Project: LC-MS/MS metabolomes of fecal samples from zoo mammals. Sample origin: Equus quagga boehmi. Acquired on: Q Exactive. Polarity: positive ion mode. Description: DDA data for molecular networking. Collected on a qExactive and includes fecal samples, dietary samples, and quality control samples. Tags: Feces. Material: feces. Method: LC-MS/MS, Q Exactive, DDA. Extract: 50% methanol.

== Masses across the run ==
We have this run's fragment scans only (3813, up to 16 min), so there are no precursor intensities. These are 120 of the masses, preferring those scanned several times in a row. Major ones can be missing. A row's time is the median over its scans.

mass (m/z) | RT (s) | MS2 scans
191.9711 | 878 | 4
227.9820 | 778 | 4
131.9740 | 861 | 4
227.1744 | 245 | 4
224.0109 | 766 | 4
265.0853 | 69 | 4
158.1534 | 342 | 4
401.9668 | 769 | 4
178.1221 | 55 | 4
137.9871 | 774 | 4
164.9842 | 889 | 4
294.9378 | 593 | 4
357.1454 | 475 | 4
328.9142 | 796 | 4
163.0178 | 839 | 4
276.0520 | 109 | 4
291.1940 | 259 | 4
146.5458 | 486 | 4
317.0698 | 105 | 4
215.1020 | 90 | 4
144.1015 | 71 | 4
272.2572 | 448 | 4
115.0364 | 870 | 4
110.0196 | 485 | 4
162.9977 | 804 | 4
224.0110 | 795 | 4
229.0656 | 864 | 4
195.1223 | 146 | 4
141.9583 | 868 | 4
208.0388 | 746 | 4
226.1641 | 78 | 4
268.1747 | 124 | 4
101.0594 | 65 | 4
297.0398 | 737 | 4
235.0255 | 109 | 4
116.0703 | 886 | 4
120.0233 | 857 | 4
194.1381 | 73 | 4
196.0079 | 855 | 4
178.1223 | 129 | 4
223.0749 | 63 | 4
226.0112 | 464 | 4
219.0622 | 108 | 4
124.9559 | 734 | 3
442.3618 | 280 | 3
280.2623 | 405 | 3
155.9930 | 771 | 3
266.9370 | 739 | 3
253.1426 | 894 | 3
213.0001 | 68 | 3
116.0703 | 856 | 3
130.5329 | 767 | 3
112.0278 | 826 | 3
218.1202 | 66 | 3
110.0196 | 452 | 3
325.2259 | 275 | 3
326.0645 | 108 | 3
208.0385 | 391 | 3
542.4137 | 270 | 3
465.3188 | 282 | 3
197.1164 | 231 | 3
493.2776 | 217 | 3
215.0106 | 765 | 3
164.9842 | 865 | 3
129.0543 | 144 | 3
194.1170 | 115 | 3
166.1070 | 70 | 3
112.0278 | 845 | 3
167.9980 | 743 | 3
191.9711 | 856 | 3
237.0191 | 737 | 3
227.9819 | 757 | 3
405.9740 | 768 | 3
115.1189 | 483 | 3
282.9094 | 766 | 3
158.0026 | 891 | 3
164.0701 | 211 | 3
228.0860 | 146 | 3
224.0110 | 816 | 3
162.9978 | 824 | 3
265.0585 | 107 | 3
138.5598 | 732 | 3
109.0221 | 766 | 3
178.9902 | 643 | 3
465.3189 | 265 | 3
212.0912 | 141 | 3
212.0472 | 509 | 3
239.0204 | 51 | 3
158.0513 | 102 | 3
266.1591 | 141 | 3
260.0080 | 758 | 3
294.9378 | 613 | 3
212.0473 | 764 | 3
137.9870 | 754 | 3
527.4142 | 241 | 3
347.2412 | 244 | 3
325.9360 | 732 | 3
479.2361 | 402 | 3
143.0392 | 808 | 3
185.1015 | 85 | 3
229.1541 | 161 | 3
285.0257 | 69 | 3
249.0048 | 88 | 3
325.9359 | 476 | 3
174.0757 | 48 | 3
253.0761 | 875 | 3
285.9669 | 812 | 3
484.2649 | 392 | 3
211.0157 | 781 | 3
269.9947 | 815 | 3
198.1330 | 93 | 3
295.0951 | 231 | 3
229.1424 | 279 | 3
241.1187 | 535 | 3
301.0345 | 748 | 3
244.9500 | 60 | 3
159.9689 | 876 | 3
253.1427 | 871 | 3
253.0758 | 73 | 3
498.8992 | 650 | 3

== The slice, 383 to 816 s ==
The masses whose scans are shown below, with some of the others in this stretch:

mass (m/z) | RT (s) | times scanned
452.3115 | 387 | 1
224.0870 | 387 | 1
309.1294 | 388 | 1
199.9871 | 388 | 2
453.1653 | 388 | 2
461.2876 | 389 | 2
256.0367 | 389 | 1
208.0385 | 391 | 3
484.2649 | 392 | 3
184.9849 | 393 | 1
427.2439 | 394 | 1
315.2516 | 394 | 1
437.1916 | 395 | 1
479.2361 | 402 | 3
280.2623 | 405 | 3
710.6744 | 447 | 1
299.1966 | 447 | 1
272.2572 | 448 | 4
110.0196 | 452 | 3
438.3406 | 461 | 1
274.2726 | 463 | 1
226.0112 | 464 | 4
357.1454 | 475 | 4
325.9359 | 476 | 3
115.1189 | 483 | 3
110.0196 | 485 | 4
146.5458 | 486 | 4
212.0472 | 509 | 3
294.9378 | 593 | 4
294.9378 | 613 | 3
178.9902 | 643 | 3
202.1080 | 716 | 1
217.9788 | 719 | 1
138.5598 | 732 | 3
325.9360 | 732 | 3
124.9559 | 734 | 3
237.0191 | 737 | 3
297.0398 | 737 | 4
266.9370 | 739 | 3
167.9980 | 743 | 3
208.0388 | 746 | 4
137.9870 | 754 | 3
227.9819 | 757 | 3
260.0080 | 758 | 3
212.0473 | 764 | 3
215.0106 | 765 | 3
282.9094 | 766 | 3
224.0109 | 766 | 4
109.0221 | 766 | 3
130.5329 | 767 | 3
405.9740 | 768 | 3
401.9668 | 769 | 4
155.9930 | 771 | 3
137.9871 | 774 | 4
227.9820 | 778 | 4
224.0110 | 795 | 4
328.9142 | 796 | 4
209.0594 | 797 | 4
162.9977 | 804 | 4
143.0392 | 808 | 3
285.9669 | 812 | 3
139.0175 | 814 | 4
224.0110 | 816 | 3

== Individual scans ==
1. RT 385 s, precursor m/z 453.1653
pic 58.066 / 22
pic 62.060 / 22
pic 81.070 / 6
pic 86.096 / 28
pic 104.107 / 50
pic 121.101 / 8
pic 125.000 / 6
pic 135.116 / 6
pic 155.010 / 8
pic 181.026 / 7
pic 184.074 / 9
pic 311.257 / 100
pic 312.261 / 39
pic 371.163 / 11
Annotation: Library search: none. No formula scored well. Low-mass fragments fit 121.101 C9H13+, 104.107 C5H14NO+, 86.096 C5H12N+, 81.070 C6H9+, 62.060 C2H8NO+, 58.066 C3H8N+. Commonly read as 104.107 (choline), though other structures fit.

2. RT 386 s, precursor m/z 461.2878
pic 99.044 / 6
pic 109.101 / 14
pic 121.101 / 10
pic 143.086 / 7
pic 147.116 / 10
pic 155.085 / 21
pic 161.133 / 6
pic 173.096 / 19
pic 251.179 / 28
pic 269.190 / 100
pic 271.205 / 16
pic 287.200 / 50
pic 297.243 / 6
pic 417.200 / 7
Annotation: Likely formula C27H40O6 ([M+H]+, ion C27H41O6+). Likely class: Steroids and steroid derivatives.
Annotated peaks: 99.044 = C5H7O2+ | 109.101 = C8H13+ | 121.101 = C9H13+ | 143.086 = C11H11+ | 147.116 = C11H15+ | 155.085 = C12H11+ | 161.133 = C12H17+ | 173.096 = C12H13O+ | 251.179 = C19H23+ | 269.190 = C19H25O+ | 271.205 = C19H27O+ | 287.200 = C19H27O2+ | 297.243 = C18H33O3+

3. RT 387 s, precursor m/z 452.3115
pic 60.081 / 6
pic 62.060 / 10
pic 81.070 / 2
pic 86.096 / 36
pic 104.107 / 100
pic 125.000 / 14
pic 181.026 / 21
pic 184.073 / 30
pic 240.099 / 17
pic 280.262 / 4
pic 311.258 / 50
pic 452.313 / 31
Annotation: Likely formula C22H46NO6P ([M+H]+, ion C22H47NO6P+). Likely class: Glycerophospholipids.
Annotated peaks: 60.081 = C3H10N+ | 62.060 = C2H8NO+ | 86.096 = C5H12N+ | 104.107 = C5H14NO+ | 125.000 = C2H6O4P+ | 181.026 = C5H10O5P+ | 184.073 = C5H15NO4P+ | 240.099 = C8H19NO5P+ | 311.258 = C19H35O3+ | 452.313 = precursor

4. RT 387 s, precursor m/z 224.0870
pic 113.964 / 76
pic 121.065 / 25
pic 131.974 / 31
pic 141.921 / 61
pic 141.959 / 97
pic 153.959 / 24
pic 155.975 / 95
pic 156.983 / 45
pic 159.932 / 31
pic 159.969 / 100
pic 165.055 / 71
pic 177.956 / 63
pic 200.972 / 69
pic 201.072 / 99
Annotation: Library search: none. No formula scored well. Low-mass fragments fit 121.065 C8H9O+.

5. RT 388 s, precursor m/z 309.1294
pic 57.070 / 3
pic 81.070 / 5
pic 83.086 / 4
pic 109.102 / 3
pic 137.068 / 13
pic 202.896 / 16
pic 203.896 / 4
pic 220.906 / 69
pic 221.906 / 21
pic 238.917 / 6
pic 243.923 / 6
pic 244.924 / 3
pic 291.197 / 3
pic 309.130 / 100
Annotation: Tentative composition C12H17N6O4+. This spectrum alone may not be enough to confirm it.

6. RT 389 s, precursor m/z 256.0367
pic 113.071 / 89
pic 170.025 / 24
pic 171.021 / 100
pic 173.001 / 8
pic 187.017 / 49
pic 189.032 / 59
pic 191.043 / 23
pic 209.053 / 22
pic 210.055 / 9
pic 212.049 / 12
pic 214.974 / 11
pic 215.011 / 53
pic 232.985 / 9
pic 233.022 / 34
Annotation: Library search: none. No formula scored well.

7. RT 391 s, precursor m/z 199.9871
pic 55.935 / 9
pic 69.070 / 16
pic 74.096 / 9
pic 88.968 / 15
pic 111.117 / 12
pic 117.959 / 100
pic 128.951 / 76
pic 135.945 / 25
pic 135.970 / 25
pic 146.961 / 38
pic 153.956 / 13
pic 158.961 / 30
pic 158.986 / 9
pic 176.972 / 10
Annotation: Reads as inorganic or metal-containing ion.

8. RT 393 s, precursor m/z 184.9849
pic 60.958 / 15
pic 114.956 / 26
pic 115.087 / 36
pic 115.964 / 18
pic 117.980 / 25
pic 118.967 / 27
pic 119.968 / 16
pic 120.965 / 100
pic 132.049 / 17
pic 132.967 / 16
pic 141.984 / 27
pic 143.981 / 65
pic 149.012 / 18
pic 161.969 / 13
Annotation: Reads as inorganic or metal-containing ion.

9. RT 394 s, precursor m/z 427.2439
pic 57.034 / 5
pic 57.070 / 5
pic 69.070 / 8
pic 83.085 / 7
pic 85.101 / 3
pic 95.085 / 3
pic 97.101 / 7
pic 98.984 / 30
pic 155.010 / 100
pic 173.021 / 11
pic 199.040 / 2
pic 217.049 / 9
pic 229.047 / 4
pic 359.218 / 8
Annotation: Tentative composition C24H36NaO5+. Another ion of the same compound would help confirm this.
Annotated peaks: 57.034 = C3H5O+ | 57.070 = C4H9+ | 69.070 = C5H9+ | 83.085 = C6H11+ | 97.101 = C7H13+ | 173.021 = C8H6NaO3+ | 217.049 = C12H9O4+ | 229.047 = C11H10NaO4+ | 359.218 = C20H32NaO4+ (C4H4O lost)

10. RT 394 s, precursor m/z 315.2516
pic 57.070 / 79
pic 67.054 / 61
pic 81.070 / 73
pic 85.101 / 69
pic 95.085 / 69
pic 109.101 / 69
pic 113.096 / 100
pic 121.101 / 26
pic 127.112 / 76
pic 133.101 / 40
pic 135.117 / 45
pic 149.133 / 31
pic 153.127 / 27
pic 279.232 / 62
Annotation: A weak lead: FA 18:1;O2, C18H34O4, [M+H]+.
Annotated peaks: 57.070 = C4H9+ | 67.054 = C5H7+ | 81.070 = C6H9+ | 85.101 = C6H13+ | 95.085 = C7H11+ | 109.101 = C8H13+ | 113.096 = C7H13O+ | 121.101 = C9H13+ | 127.112 = C8H15O+ | 133.101 = C10H13+ | 135.117 = C10H15+ | 149.133 = C11H17+ | 153.127 = C10H17O+ | 279.232 = C18H31O2+ (2 H2O lost)

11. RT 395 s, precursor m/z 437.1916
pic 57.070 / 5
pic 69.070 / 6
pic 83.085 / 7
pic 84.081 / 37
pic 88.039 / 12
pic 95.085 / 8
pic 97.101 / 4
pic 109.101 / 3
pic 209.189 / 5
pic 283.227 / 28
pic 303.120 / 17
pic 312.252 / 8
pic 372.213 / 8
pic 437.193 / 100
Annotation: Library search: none. No formula scored well. Low-mass fragments fit 109.101 C8H13+, 97.101 C7H13+, 95.085 C7H11+, 88.039 C3H6NO2+, 84.081 C5H10N+, 83.085 C6H11+, 69.070 C5H9+, 57.070 C4H9+. Commonly read as 84.081 (lysine or pipecolate immonium), though other structures fit.

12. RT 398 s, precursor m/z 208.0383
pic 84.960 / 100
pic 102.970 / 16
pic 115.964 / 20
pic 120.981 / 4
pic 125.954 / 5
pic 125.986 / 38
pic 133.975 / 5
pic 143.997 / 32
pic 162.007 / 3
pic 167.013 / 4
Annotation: Reads as calcium adduct ion (CaC7H10N3O2+).

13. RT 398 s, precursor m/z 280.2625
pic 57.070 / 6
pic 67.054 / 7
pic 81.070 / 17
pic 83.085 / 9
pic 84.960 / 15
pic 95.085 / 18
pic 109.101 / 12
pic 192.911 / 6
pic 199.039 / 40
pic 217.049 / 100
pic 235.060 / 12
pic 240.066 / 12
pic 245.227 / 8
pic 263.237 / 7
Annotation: The ion is C18H34NO+. Another ion of the same compound would help confirm this. Much of the strong signal is not assigned to this ion.

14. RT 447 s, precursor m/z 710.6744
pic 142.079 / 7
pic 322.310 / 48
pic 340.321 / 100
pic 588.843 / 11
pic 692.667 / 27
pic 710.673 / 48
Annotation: Tentative composition C43H88N3O4+. Likely class: Fatty Acyls.
Annotated peaks: 322.310 = C21H40NO+ | 340.321 = C21H42NO2+ | 692.667 = C43H86N3O3+ (H2O lost) | 710.673 = precursor

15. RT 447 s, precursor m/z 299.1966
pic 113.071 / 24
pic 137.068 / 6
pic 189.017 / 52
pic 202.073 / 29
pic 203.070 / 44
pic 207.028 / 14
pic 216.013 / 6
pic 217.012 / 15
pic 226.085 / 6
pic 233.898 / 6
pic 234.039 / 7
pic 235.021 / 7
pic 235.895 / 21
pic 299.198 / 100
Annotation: The ion is C18H28NaO2+. Another ion of the same compound would help confirm this. Much of the strong signal is not assigned to this ion.

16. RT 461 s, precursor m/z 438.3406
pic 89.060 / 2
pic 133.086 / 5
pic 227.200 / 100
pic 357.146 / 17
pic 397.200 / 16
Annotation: [M+NH4]+ of C22H44O7; probably CCCCCCCCCCCC(=O)OCCOCCOCCOCCOCCO or a near isomer. Likely class: Fatty Acyls.
Annotated peaks: 133.086 = C6H13O3+ | 227.200 = C14H27O2+

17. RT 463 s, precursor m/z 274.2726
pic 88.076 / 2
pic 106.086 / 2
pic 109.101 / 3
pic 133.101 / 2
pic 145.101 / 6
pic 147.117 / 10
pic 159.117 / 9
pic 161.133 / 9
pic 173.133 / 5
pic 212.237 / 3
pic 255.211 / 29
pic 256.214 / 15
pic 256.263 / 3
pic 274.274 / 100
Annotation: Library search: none. No formula scored well. Low-mass fragments fit 106.086 C4H12NO2+, 88.076 C4H10NO+.

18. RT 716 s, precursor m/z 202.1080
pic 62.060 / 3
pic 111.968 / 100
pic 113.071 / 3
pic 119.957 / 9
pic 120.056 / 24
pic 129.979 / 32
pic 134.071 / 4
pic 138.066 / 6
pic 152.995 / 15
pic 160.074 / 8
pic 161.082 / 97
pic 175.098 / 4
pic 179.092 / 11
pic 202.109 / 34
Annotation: The ion is C10H12N5+.

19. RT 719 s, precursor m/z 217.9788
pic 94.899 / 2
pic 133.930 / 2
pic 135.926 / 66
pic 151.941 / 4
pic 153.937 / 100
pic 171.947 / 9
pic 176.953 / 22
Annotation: Reads as inorganic or metal-containing ion.

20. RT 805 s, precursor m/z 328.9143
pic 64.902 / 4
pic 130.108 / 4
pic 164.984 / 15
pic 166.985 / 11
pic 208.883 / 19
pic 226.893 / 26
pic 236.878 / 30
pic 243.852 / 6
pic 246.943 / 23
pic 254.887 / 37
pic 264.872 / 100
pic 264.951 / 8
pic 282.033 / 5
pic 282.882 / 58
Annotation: Reads as inorganic or metal-containing ion.

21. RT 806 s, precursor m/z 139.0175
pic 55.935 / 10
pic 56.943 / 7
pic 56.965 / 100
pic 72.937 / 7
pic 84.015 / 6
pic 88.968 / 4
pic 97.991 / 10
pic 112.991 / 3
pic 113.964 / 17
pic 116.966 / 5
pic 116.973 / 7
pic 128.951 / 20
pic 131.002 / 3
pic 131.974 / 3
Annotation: Reads as calcium adduct ion (CaC4H7N2O+).

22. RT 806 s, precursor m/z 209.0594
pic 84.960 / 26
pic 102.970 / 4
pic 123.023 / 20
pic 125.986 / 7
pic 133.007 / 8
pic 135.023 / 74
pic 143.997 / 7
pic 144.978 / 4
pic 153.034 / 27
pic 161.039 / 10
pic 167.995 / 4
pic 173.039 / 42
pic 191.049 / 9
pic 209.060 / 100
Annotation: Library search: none. Formula candidates: C14H9O2+ 0.89. Losses from the precursor: H2O to 191.049, 2 H2O to 173.039.

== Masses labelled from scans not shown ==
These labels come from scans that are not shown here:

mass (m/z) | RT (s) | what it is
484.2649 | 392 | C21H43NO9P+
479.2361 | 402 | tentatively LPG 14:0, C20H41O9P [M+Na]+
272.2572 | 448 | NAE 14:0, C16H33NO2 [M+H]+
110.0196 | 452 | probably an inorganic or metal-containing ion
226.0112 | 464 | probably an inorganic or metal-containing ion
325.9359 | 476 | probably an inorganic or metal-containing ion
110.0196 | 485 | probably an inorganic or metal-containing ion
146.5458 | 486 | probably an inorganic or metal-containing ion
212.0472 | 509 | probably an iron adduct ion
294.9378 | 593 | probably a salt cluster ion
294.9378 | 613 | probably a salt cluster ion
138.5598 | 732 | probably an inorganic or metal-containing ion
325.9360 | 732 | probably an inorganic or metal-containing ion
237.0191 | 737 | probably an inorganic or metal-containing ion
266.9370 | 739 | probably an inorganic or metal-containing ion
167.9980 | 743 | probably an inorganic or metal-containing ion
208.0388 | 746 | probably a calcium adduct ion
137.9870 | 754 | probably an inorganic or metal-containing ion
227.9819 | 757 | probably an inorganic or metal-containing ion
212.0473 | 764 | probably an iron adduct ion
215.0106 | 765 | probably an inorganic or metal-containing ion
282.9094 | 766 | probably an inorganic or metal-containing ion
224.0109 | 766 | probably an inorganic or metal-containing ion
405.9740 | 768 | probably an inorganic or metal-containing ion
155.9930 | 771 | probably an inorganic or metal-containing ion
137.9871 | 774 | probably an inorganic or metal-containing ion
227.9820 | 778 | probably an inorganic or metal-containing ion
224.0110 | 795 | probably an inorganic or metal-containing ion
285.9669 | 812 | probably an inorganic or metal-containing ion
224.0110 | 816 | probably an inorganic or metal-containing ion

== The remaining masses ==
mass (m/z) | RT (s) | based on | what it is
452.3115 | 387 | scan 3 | probably C22H46NO6P [M+H]+
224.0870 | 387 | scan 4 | not assigned
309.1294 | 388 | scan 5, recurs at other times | tentatively C12H17N6O4+ (perhaps background, or a peak's tail)
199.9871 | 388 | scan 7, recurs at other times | probably an inorganic or metal-containing ion (perhaps background, or a peak's tail)
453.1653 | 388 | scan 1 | not assigned
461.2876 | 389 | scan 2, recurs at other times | probably C27H40O6 [M+H]+ (perhaps background, or a peak's tail)
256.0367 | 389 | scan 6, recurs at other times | not assigned (perhaps background, or a peak's tail)
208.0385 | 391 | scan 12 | probably a calcium adduct ion
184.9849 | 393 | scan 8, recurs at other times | probably an inorganic or metal-containing ion (perhaps background, or a peak's tail)
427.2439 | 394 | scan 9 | tentatively C24H36NaO5+
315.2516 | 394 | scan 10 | tentatively FA 18:1;O2, C18H34O4 [M+H]+
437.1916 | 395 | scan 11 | not assigned
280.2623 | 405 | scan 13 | probably C18H34NO+ (the spectrum may be mixed)
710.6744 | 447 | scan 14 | tentatively C43H88N3O4+
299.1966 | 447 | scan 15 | probably C18H28NaO2+ (the spectrum may be mixed)
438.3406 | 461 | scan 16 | likely CCCCCCCCCCCC(=O)OCCOCCOCCOCCOCCO or an isomer, C22H44O7 [M+NH4]+, usually a lab contaminant
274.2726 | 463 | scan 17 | not assigned
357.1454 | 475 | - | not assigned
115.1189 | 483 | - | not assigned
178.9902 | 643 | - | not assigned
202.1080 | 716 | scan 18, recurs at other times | probably C10H12N5+ (perhaps background, or a peak's tail)
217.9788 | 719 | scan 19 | probably an inorganic or metal-containing ion
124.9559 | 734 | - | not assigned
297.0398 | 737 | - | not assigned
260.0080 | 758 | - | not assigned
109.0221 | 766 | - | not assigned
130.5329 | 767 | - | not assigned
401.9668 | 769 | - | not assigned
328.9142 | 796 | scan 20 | probably an inorganic or metal-containing ion
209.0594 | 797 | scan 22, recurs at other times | not assigned (perhaps background, or a peak's tail)
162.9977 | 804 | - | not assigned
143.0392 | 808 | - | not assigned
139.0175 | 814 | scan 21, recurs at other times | probably a calcium adduct ion (perhaps background, or a peak's tail)